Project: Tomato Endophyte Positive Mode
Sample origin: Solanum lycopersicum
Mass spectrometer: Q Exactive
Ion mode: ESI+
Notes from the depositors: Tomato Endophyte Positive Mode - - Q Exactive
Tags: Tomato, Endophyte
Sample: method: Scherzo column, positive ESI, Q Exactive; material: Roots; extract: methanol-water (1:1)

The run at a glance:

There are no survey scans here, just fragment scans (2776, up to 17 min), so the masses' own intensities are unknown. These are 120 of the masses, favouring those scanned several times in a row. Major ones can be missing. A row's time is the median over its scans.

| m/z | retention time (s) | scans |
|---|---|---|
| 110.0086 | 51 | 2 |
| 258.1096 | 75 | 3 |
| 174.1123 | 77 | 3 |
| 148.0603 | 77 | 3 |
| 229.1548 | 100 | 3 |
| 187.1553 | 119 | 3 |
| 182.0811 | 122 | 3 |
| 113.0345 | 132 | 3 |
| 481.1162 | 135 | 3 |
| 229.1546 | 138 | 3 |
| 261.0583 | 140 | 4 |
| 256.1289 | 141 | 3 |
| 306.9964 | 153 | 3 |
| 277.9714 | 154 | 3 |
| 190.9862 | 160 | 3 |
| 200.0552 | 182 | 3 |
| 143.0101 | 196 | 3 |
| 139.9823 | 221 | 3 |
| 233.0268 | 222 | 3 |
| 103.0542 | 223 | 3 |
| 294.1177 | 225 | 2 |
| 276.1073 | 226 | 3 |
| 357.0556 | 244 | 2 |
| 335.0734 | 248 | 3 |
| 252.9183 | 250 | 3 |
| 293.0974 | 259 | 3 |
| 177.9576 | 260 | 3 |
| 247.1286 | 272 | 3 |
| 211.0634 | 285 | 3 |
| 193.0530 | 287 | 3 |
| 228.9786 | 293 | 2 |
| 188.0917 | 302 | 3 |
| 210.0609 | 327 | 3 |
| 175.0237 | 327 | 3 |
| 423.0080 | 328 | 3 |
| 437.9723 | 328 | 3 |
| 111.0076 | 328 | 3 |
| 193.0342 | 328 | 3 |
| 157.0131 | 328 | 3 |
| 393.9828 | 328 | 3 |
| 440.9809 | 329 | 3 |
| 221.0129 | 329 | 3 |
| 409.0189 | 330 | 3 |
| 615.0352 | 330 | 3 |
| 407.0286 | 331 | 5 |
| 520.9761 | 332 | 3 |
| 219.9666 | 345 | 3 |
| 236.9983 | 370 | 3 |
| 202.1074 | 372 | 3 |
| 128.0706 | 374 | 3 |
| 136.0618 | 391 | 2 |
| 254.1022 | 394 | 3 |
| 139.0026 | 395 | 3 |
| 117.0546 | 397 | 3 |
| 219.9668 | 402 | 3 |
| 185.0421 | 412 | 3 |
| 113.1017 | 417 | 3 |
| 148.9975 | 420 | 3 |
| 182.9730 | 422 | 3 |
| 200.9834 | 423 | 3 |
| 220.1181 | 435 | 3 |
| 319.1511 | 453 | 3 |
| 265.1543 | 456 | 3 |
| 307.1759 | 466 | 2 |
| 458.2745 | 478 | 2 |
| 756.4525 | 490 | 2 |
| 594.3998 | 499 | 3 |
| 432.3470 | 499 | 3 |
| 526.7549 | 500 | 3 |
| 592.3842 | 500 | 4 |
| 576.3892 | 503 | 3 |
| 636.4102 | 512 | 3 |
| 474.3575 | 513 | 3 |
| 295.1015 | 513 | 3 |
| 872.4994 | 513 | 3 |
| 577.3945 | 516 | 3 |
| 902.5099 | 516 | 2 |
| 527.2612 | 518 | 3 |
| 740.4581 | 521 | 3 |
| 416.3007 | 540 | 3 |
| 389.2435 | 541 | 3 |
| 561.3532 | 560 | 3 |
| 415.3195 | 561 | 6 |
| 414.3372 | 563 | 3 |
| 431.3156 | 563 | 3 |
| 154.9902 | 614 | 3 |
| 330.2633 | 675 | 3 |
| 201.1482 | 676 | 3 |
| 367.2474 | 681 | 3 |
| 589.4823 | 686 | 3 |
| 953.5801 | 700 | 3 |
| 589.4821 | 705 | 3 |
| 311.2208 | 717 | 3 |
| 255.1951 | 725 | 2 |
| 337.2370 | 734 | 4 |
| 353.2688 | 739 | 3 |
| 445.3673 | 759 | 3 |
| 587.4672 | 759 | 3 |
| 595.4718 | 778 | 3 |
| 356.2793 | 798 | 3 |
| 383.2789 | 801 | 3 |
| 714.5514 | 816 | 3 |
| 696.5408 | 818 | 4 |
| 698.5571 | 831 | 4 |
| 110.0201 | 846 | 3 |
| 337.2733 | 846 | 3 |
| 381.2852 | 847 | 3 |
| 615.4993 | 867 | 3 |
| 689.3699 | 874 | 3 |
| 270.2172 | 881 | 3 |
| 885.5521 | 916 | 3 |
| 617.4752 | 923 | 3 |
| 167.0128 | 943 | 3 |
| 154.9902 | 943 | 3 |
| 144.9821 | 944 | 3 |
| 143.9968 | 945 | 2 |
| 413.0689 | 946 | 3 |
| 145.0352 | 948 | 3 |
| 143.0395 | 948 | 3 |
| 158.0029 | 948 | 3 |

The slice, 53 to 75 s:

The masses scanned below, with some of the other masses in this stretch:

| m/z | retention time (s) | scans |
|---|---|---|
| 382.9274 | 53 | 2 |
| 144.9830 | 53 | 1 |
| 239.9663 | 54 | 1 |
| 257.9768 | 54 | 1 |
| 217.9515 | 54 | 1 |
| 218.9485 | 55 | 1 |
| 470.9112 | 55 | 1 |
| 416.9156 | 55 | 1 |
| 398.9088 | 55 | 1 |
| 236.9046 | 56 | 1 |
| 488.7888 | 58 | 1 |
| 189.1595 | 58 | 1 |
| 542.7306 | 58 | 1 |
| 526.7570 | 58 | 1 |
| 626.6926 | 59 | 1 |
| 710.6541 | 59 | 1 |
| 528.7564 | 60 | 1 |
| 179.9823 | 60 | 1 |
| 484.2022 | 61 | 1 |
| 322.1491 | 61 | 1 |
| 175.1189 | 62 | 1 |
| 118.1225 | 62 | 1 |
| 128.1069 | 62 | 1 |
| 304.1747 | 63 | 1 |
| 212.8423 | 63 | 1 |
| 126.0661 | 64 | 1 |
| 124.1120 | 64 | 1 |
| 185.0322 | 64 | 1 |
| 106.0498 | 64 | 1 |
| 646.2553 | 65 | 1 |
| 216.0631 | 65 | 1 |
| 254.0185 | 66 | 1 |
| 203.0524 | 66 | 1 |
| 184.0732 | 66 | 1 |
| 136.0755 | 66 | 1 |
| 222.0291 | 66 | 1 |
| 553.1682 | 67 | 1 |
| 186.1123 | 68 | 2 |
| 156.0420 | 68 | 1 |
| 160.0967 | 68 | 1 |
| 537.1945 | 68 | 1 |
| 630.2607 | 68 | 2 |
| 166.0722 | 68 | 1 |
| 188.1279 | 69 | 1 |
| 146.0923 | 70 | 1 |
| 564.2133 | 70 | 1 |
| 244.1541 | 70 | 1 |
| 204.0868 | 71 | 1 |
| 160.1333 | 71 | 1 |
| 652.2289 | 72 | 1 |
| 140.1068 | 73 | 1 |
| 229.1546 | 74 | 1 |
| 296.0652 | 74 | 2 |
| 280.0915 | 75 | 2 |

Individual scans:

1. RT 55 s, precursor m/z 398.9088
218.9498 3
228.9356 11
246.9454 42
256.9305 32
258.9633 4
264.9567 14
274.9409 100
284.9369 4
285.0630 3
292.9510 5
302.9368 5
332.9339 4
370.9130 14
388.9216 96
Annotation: Reads as inorganic or metal-containing ion. (p = 0.80)

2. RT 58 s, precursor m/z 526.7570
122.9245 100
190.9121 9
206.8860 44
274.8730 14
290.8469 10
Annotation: Reads as inorganic or metal-containing ion. (p = 0.80)

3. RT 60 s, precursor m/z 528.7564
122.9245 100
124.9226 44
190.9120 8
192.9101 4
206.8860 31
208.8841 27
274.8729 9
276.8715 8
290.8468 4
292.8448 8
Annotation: Reads as inorganic or metal-containing ion. (p = 0.80)

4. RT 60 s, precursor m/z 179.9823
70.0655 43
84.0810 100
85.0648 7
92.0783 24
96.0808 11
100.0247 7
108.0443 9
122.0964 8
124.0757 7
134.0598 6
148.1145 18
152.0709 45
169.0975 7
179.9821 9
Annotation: No annotation.

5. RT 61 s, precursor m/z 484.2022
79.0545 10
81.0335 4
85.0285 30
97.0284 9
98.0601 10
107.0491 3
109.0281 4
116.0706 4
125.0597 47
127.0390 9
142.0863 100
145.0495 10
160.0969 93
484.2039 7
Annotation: The ion is C19H34NO13+. (p = 1.00).
Peak formulas, by exact mass: 79.0545: C6H7+; 85.0285: C4H5O2+; 97.0284: C5H5O2+; 98.0601: C5H8NO+; 125.0597: C7H9O2+; 127.0390: C6H7O3+; 142.0863: C7H12NO2+; 145.0495: C6H9O4+; 160.0969: C7H14NO3+; 484.2039: precursor

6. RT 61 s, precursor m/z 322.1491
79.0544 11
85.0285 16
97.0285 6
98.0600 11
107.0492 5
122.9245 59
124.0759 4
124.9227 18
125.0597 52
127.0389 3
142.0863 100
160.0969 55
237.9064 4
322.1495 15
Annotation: Ion C13H24NO8+, likely [M+H]+ of C13H23NO8; structure open. (p = 0.73).
Peak formulas, by exact mass: 79.0544: C6H7+; 85.0285: C4H5O2+; 97.0285: C5H5O2+; 98.0600: C5H8NO+; 107.0492: C7H7O+; 124.0759: C7H10NO+; 125.0597: C7H9O2+; 142.0863: C7H12NO2+; 160.0969: C7H14NO3+; 322.1495: precursor

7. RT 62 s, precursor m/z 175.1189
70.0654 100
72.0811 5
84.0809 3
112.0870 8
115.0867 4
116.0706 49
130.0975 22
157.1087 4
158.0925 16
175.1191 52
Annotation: Likely Arginine, NC(N)=NCCCC(N)C(=O)O (C6H14N4O2, [M+H]+). (p = 0.84).
Peak formulas, by exact mass: 70.0654: C4H8N+; 72.0811: C4H10N+; 112.0870: C5H10N3+ loss of CH5NO2; 116.0706: C5H10NO2+ (*CCCC(N)C(=O)O); 130.0975: C5H12N3O+ loss of CH3NO; 158.0925: C6H12N3O2+ loss of NH3; 175.1191: precursor
Possible structures for C6H14N4O2 [M+H]+ (probability): Arginine, NC(N)=NCCCC(N)C(=O)O: 84%; something else: 16%

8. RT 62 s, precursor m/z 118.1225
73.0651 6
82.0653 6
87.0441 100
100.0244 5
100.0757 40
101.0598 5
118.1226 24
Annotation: The ion is C6H16NO+. Much of the strong signal is not assigned to this ion.

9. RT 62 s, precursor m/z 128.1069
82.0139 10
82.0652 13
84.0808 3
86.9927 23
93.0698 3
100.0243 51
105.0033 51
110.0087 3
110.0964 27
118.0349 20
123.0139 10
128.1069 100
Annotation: The ion is C7H14NO+.

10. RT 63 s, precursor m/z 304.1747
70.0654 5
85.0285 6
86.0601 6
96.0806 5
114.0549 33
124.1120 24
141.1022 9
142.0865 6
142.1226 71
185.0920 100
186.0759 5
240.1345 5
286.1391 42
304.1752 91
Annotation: Best ion formula, uncertain: C14H26NO6+. The call may need more than this one scan.

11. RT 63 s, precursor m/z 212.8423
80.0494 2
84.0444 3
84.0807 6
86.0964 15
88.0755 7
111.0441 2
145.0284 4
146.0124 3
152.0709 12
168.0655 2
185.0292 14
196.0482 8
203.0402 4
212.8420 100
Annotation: Not annotated.

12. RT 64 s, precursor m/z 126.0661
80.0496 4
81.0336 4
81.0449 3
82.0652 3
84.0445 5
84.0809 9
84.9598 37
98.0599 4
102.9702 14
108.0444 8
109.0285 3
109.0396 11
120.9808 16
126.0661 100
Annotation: Ion C5H8N3O+, likely [M+H]+ of C5H7N3O; structure open.

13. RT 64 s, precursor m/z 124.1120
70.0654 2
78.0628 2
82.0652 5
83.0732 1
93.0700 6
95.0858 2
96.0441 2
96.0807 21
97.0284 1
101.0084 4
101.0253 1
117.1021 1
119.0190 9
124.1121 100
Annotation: The ion is C8H14N+. (p = 0.98).
Peak formulas, by exact mass: 70.0654: C4H8N+ loss of C4H6; 82.0652: C5H8N+ loss of C3H6; 93.0700: C7H9+ loss of CH5N; 95.0858: C7H11+ loss of CH3N; 96.0807: C6H10N+ loss of C2H4; 124.1121: precursor

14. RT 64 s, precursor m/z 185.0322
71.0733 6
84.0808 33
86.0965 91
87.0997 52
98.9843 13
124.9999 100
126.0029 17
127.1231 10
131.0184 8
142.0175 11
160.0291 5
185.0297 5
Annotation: Best ion formula, uncertain: C5H10KN2O3+. This ion alone may not settle the call.

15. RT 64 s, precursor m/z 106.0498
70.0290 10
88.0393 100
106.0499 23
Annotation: Likely SERINE, NC(CO)C(=O)O (C3H7NO3, [M+H]+). (p = 0.75). Likely class: Carboxylic acids and derivatives.
Peak formulas, by exact mass: 70.0290: C3H4NO+ loss of 2 H2O; 88.0393: C3H6NO2+ loss of H2O; 106.0499: precursor
Possible structures for C3H7NO3 [M+H]+ (probability): SERINE, NC(CO)C(=O)O: 75%; Isoserine, NCC(O)C(=O)O: 3%; something else: 22%

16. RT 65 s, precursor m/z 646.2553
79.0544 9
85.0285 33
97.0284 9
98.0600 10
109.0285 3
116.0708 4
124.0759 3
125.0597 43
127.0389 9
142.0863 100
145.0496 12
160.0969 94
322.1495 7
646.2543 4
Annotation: The ion is C25H44NO18+. (p = 0.94). Likely class: Organooxygen compounds.
Peak formulas, by exact mass: 79.0544: C6H7+; 85.0285: C4H5O2+; 97.0284: C5H5O2+; 98.0600: C5H8NO+; 125.0597: C7H9O2+; 127.0389: C6H7O3+; 142.0863: C7H12NO2+; 145.0496: C6H9O4+; 160.0969: C7H14NO3+; 322.1495: C13H24NO8+; 646.2543: precursor

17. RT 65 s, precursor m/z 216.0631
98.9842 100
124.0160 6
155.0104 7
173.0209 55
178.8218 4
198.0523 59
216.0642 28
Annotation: glycerol-3-phosphoethanolamine, NCCOP(=O)(O)OCC(O)CO; C5H14NO6P, [M+H]+. No standard was run. (p = 0.91). Likely class: Glycerophospholipids.
Peak formulas, by exact mass: 98.9842: H4O4P+; 124.0160: C2H7NO3P+ loss of C3H8O3; 155.0104: C3H8O5P+ loss of C2H7NO; 173.0209: C3H10O6P+ loss of C2H5N; 198.0523: C5H13NO5P+ loss of H2O; 216.0642: precursor
Possible structures for C5H14NO6P [M+H]+ (probability): glycerol-3-phosphoethanolamine, NCCOP(=O)(O)OCC(O)CO: 91%; something else: 9%

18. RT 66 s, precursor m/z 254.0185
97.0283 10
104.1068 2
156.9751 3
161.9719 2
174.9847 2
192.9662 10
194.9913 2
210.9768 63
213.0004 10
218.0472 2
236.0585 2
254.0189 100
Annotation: Appears at about the same time as scan 17, and the two masses fit one molecule, C5H14NO6P, as [M+H]+ there and [M+K]+ here. Likely glycerol-3-phosphoethanolamine, NCCOP(=O)(O)OCC(O)CO (C5H14NO6P, [M+K]+). This ion alone may not settle the call. (p = 0.84).
Peak formulas, by exact mass: 97.0283: C5H5O2+; 192.9662: C3H7KO5P+ loss of C2H7NO; 210.9768: C3H9KO6P+ loss of C2H5N; 254.0189: precursor

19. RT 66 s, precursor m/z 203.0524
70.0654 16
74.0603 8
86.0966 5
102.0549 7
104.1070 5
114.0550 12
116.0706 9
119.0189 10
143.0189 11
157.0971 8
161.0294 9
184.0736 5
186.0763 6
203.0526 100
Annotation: No annotation.

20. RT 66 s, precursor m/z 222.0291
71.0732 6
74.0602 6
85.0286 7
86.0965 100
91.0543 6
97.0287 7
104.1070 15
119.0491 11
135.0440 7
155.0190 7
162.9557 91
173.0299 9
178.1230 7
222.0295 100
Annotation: Likely Phosphocholine, C[N+](C)(C)CCOP(=O)([O-])O (C5H14NO4P, [M+K]+). (p = 0.87).
Peak formulas, by exact mass: 74.0602: C3H8NO+; 86.0965: C5H12N+; 104.1070: C5H14NO+ choline; 162.9557: C2H5KO4P+ loss of C3H9N; 222.0295: precursor
Possible structures for C5H14NO4P [M+K]+ (probability): Phosphocholine, C[N+](C)(C)CCOP(=O)([O-])O: 87%; something else: 13%

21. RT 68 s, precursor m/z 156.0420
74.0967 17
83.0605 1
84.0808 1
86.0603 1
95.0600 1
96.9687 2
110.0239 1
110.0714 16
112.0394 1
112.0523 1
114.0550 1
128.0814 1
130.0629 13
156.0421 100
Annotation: The ion is C5H11KNO2+. This ion alone may not settle the call.

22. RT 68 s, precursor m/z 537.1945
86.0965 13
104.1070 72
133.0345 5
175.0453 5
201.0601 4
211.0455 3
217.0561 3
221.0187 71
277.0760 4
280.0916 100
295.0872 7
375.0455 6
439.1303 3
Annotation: The ion is C16H40N2NaO12P2+. (p = 0.97). Likely class: Glycerophospholipids.
Peak formulas, by exact mass: 86.0965: C5H12N+; 104.1070: C5H14NO+; 280.0916: C8H20NNaO6P+

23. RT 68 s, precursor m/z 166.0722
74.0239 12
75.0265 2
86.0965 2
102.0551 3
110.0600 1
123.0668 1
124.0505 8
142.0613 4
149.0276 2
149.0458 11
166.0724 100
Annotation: Ion C6H8N5O+, likely [M+H]+ of C6H7N5O; structure open.

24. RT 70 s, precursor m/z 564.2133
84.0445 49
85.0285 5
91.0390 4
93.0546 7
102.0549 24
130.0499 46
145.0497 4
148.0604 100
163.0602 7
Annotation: Fragments with one fitting formula: 163.0602 C6H11O5+, 130.0499 C5H8NO3+, 102.0549 C4H8NO2+, 93.0546 C3H9O3+, 85.0285 C4H5O2+, 84.0445 C4H6NO+. Commonly read as 84.0445 (glutamate or glutamine fragment), though other structures fit.

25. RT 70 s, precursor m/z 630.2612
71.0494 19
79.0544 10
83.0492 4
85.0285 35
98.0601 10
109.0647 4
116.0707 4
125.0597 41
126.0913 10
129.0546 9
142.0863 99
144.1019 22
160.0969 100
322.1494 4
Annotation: The ion is C25H44NO17+. (p = 0.98). Likely class: Organooxygen compounds.
Peak formulas, by exact mass: 71.0494: C4H7O+; 79.0544: C6H7+; 85.0285: C4H5O2+; 98.0601: C5H8NO+; 116.0707: C5H10NO2+; 125.0597: C7H9O2+; 126.0913: C7H12NO+; 129.0546: C6H9O3+; 142.0863: C7H12NO2+; 144.1019: C7H14NO2+; 160.0969: C7H14NO3+; 322.1494: C13H24NO8+

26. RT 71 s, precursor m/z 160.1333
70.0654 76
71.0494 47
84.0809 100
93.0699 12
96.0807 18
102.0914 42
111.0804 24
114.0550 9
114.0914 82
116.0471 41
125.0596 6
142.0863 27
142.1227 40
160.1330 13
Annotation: The ion is C8H18NO2+. (p = 0.99).
Peak formulas, by exact mass: 70.0654: C4H8N+ loss of C4H10O2; 71.0494: C4H7O+ loss of C4H11NO; 84.0809: C5H10N+ loss of C3H8O2; 93.0699: C7H9+; 96.0807: C6H10N+; 102.0914: C5H12NO+ loss of C3H6O; 111.0804: C7H11O+; 114.0914: C6H12NO+ loss of C2H6O; 142.1227: C8H16NO+ loss of H2O; 160.1330: precursor

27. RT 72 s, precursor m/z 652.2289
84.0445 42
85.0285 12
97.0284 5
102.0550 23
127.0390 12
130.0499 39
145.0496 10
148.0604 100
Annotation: Fragments with one fitting formula: 145.0496 C6H9O4+, 130.0499 C5H8NO3+, 127.0390 C6H7O3+, 102.0550 C4H8NO2+, 85.0285 C4H5O2+, 84.0445 C4H6NO+. Commonly read as 84.0445 (glutamate or glutamine fragment), though other structures fit.

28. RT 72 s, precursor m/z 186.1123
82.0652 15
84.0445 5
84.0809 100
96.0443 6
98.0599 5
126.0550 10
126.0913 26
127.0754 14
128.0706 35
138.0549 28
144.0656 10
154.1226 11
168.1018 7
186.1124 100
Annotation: The ion is C9H16NO3+. (p = 1.00).
Peak formulas, by exact mass: 82.0652: C5H8N+; 84.0445: C4H6NO+; 84.0809: C5H10N+; 96.0443: C5H6NO+ loss of C4H10O2; 98.0599: C5H8NO+ loss of C4H8O2; 126.0550: C6H8NO2+ loss of C3H8O; 126.0913: C7H12NO+ loss of C2H4O2; 127.0754: C7H11O2+ loss of C2H5NO; 128.0706: C6H10NO2+ loss of C3H6O; 138.0549: C7H8NO2+; 144.0656: C6H10NO3+ loss of C3H6; 168.1018: C9H14NO2+ loss of H2O; 186.1124: precursor

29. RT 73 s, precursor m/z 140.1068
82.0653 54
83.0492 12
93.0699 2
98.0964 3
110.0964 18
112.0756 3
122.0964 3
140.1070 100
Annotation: The ion is C8H14NO+. (p = 1.00).
Peak formulas, by exact mass: 82.0653: C5H8N+ loss of C3H6O; 83.0492: C5H7O+ loss of C3H7N; 93.0699: C7H9+ loss of CH5NO; 98.0964: C6H12N+ loss of C2H2O; 110.0964: C7H12N+ loss of CH2O; 112.0756: C6H10NO+ loss of C2H4; 122.0964: C8H12N+ loss of H2O; 140.1070: precursor

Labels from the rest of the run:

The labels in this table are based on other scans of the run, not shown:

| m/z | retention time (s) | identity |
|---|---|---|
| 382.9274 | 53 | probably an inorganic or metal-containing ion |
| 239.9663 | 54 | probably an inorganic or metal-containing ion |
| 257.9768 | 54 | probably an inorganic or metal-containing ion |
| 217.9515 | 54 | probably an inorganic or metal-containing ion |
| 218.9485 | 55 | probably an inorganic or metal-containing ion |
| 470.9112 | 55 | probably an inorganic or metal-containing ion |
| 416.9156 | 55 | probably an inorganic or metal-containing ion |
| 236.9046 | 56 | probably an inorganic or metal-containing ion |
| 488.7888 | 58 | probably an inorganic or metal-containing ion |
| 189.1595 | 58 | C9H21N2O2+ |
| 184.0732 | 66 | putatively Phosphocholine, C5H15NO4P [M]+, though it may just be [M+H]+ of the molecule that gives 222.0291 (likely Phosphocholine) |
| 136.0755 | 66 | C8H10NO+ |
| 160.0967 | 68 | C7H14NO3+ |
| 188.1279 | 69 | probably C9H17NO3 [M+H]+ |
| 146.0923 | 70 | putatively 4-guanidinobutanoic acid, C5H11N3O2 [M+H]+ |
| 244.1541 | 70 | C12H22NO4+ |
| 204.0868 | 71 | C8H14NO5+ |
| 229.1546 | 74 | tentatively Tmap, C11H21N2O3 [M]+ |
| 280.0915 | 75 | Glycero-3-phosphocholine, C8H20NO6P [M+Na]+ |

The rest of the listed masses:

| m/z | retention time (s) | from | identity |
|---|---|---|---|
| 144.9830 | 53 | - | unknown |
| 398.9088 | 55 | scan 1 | probably an inorganic or metal-containing ion |
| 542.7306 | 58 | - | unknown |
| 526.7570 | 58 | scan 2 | probably an inorganic or metal-containing ion |
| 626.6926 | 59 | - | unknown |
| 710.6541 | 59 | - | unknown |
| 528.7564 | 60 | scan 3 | probably an inorganic or metal-containing ion |
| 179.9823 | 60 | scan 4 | unknown |
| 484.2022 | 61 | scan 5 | C19H34NO13+ |
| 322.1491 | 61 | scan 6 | probably C13H23NO8 [M+H]+ |
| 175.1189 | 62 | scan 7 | likely Arginine, C6H14N4O2 [M+H]+ |
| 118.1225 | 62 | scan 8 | probably C6H16NO+ (the spectrum may be mixed) |
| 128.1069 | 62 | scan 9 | probably C7H14NO+ |
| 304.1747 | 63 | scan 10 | tentatively C14H26NO6+ |
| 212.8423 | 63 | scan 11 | unknown |
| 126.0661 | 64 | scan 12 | probably C5H7N3O [M+H]+ |
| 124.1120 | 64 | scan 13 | C8H14N+ |
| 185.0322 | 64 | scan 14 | tentatively C5H10KN2O3+ |
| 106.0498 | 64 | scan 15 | likely SERINE, C3H7NO3 [M+H]+ |
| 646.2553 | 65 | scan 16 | C25H44NO18+ |
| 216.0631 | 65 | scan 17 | glycerol-3-phosphoethanolamine, C5H14NO6P [M+H]+ |
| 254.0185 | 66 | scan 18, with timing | probably [M+K]+ of the molecule that gives 216.0631 (glycerol-3-phosphoethanolamine) |
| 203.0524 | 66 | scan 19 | unknown |
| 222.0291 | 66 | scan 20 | likely Phosphocholine, C5H14NO4P [M+K]+ |
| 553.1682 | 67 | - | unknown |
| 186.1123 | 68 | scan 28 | C9H16NO3+ |
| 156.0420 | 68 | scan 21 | probably C5H11KNO2+ |
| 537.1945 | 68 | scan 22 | C16H40N2NaO12P2+ |
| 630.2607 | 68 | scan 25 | C25H44NO17+ |
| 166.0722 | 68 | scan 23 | probably C6H7N5O [M+H]+ |
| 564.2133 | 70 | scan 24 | unknown |
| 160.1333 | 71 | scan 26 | C8H18NO2+ |
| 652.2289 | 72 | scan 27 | unknown |
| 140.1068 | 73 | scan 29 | C8H14NO+ |
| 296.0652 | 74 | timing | probably [M+K]+ of the molecule that gives 280.0915 (Glycero-3-phosphocholine) |

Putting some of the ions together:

- At 65 s, 2 masses probably come from one molecule, glycerol-3-phosphoethanolamine (C5H14NO6P): 216.0631 [M+H]+ and 254.0185 [M+K]+.
- At 75 s, 2 masses probably come from one molecule, Glycero-3-phosphocholine (C8H20NO6P): 280.0915 [M+Na]+ and 296.0652 [M+K]+.